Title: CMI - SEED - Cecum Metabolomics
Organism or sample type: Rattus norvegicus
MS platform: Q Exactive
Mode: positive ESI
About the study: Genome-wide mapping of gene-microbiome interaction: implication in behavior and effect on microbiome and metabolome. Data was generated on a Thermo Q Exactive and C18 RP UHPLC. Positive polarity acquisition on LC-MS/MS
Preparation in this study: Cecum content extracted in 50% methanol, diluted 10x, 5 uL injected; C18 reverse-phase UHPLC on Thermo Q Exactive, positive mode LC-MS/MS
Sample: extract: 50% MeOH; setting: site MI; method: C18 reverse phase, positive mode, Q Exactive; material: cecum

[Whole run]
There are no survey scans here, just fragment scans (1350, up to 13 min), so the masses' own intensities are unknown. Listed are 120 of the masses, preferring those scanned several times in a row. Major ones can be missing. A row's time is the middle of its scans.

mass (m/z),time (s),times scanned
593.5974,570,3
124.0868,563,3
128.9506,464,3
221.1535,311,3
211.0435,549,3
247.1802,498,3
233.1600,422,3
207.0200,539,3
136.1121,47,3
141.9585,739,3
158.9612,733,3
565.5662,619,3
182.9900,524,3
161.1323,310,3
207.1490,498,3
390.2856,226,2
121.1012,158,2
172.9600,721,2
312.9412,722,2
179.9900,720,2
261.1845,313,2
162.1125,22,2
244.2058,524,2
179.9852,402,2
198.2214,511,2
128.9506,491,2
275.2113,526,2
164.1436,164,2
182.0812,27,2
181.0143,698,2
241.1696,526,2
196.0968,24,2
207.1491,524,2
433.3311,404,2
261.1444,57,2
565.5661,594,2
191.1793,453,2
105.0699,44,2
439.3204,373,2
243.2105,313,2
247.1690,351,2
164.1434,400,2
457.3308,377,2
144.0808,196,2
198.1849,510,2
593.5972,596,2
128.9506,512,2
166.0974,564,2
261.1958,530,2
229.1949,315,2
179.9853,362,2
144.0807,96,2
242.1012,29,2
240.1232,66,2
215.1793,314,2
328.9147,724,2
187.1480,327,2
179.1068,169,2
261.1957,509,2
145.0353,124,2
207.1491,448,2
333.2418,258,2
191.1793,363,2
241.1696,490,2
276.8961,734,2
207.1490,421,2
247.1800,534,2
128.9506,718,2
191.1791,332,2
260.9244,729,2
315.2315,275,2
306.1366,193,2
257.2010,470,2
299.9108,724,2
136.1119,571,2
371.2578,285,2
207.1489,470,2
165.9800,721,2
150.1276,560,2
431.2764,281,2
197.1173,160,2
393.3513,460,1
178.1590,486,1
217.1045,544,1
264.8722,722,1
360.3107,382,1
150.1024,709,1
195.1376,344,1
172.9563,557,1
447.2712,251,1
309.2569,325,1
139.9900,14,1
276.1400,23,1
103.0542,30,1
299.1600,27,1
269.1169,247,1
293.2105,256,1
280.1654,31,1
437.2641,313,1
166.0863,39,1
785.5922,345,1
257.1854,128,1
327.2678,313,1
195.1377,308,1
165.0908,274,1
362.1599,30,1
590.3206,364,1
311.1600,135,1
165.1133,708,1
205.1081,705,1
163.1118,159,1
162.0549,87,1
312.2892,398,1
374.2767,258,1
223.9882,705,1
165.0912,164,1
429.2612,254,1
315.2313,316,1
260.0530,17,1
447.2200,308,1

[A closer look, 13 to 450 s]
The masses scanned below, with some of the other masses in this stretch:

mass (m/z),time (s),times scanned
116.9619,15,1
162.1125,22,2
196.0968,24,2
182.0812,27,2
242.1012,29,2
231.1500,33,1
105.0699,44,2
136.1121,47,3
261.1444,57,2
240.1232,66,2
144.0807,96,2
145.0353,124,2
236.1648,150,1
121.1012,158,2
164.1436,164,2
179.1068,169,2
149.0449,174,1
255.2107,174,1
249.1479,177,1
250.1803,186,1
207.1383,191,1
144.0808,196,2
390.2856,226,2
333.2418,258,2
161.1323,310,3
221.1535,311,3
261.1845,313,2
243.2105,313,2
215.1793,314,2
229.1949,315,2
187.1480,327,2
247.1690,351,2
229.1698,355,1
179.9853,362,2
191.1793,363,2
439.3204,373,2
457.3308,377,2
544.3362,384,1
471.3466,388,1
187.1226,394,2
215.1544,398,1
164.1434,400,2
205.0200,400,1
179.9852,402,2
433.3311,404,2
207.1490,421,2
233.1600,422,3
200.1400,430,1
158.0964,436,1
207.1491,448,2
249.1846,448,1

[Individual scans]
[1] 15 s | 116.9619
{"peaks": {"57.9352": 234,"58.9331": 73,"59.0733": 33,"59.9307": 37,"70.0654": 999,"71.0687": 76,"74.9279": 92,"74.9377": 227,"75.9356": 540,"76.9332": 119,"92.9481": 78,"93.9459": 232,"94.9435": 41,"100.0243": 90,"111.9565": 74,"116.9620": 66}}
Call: Reads as inorganic or metal-containing ion. This scan alone may not settle the call.

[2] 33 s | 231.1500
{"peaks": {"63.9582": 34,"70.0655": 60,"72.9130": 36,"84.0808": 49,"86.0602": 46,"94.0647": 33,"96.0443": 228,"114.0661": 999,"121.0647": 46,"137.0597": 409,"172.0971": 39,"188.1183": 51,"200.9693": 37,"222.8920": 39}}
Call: By mass alone: 96.0443 C5H6NO+, 70.0655 C4H8N+.

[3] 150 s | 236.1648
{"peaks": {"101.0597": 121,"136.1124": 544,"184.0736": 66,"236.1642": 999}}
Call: Best ion formula, uncertain: C14H22NO2+.
Peaks: 236.1642: C14H22NO2+ (precursor); 136.1124: C9H14N+; 101.0597: C5H9O2+

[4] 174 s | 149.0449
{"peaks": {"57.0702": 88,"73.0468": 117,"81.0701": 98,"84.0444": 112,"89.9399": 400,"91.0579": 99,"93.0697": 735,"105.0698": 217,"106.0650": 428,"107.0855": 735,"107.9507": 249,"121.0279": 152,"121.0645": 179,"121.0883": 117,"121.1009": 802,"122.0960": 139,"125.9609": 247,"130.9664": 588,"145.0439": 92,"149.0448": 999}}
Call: Best ion formula, uncertain: C6H5N4O+. Another ion of the same compound would help confirm this.

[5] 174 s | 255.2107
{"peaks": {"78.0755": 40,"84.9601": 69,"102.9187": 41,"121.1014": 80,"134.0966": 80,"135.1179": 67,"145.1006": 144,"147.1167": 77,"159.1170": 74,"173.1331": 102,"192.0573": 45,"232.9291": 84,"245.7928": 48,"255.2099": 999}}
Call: Best ion formula, uncertain: C19H27+.
Peaks: 255.2099: C19H27+ (precursor); 173.1331: C13H17+ loss of C6H10; 159.1170: C12H15+ loss of C7H12; 147.1167: C11H15+; 145.1006: C11H13+; 121.1014: C9H13+
Structure candidates for C19H26 [M+H]+, most likely first: C1CC1=C1C2(CCC(C3CC3)(C3CC3)CC2)C12CC2, p=0.08; CC=CC(C)=CC(C)C1=C(C)CCC2=C1CCC=C2, p=0.04; not listed, p=0.88

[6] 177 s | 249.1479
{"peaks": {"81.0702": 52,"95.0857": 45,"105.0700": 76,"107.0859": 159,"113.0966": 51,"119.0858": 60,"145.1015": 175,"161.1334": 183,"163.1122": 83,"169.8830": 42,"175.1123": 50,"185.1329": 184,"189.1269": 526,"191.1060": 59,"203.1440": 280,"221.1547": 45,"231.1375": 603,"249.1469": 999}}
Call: Precursor loses H2O to 231.1375, C2H4O2 to 189.1269, CH2O2 + H2O to 185.1329. By mass alone: 163.1122 C11H15O+, 145.1015 C11H13+, 119.0858 C9H11+, 113.0966 C7H13O+, 107.0859 C8H11+, 105.0700 C8H9+, 95.0857 C7H11+, 81.0702 C6H9+.

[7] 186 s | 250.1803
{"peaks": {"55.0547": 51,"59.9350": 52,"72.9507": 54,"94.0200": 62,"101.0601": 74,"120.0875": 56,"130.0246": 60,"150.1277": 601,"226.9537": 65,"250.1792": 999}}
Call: Ion formula C15H24NO2+; adduct and structure open. This scan alone may not settle the call.
Peaks: 250.1792: C15H24NO2+ (precursor); 150.1277: C10H16N+; 101.0601: C5H9O2+; 55.0547: C4H7+

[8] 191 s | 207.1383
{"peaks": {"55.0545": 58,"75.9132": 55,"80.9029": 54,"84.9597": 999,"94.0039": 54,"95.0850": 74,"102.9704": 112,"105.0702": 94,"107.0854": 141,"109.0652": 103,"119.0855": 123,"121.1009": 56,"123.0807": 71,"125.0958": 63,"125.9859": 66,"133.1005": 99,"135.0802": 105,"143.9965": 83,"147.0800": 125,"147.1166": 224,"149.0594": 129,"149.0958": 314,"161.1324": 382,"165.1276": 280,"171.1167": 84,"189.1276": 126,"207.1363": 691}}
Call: Precursor loses H2O to 189.1276, C2H2O to 165.1276, CH2O2 to 161.1324, C2H4O2 to 147.1166. By mass alone: 165.1276 C11H17O+, 161.1324 C12H17+, 149.0958 C10H13O+, 147.1166 C11H15+, 135.0802 C9H11O+, 133.1005 C10H13+, 125.0958 C8H13O+, 123.0807 C8H11O+, 121.1009 C9H13+, 119.0855 C9H11+, 109.0652 C7H9O+, 107.0854 C8H11+, 105.0702 C8H9+, 95.0850 C7H11+, 55.0545 C4H7+.

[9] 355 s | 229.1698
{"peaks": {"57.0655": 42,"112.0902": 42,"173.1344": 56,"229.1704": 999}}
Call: Ion formula C15H21N2+; adduct and structure open. This scan alone may not settle the call.

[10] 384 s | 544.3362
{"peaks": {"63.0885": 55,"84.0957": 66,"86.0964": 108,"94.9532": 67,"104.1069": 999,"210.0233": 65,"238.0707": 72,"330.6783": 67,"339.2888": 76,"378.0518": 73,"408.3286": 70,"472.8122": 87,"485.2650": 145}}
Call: Likely formula C26H52NO7P ([M+Na]+, ion C26H52NNaO7P+).
Peaks: 485.2650: C23H43NaO7P+ loss of C3H9N; 339.2888: C21H39O3+; 104.1069: C5H14NO+; 94.9532: O4P+; 86.0964: C5H12N+

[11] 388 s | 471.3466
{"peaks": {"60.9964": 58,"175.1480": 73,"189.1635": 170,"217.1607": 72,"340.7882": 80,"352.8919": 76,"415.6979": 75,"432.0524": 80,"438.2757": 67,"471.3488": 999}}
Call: Likely formula C30H46O4 ([M+H]+, ion C30H47O4+).

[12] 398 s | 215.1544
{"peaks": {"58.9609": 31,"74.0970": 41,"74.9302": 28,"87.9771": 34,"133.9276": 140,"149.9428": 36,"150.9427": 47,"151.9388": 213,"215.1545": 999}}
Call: Reads as inorganic or metal-containing ion.

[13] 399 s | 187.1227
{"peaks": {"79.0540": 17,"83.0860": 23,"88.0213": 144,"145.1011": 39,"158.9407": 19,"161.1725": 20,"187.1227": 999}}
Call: Best ion formula, uncertain: C12H15N2+. This scan alone may not settle the call.

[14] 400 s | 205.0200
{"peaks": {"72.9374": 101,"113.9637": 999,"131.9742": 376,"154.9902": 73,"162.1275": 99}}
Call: Reads as inorganic or metal-containing ion.

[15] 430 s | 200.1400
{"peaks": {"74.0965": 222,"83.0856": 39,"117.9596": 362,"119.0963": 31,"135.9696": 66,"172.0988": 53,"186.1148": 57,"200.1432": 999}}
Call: By mass alone: 83.0856 C6H11+, 74.0965 C4H12N+.

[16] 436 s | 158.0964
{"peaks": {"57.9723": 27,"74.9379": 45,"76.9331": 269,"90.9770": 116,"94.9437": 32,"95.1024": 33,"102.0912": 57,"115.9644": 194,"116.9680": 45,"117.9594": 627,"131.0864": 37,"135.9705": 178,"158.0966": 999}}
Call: Reads as inorganic or metal-containing ion.

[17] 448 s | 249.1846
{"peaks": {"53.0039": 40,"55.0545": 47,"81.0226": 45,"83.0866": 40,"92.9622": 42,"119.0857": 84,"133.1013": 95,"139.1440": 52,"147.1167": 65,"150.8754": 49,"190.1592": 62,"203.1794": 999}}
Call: Likely formula C16H24O2 ([M+H]+, ion C16H25O2+).
Peaks: 203.1794: C15H23+ loss of CH2O2; 147.1167: C11H15+; 133.1013: C10H13+; 119.0857: C9H11+; 55.0545: C4H7+

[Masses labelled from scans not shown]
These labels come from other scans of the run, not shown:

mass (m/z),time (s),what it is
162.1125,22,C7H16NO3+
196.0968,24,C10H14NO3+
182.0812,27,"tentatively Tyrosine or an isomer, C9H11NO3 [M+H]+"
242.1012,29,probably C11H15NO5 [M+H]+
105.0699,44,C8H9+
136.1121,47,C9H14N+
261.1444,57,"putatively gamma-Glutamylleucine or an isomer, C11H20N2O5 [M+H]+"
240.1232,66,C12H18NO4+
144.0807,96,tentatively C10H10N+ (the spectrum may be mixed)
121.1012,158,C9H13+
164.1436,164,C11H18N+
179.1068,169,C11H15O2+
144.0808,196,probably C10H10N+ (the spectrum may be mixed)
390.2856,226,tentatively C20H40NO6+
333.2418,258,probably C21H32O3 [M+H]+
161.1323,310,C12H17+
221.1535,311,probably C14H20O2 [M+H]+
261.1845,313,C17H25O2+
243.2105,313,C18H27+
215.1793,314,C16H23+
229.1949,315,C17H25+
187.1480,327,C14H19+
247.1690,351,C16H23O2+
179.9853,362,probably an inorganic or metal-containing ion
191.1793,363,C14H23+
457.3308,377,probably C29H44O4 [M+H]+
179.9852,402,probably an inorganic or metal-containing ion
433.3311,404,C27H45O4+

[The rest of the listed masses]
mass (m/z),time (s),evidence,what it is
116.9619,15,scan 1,probably an inorganic or metal-containing ion
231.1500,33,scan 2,unassigned
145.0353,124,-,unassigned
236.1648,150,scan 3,tentatively C14H22NO2+
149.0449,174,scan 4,tentatively C6H5N4O+
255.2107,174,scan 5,tentatively C19H27+
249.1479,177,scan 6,unassigned
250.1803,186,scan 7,probably C15H24NO2+
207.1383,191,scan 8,unassigned
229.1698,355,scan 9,probably C15H21N2+
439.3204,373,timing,probably [M+H-H2O]+ of the molecule that gives 457.3308 (C29H44O4)
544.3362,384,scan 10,probably C26H52NO7P [M+Na]+
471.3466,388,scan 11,probably C30H46O4 [M+H]+
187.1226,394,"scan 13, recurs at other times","tentatively C12H15N2+ (perhaps background, or a peak's tail)"
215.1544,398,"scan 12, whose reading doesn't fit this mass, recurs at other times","unassigned (perhaps background, or a peak's tail)"
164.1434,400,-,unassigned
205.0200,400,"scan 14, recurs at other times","probably an inorganic or metal-containing ion (perhaps background, or a peak's tail)"
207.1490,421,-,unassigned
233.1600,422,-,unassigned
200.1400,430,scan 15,unassigned
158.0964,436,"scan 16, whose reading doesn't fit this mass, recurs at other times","unassigned (perhaps background, or a peak's tail)"
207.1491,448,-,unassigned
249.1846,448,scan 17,probably C16H24O2 [M+H]+

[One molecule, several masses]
- At 377 s, 2 masses probably come from one molecule, C29H44O4: 457.3308 [M+H]+ and 439.3204 [M+H-H2O]+.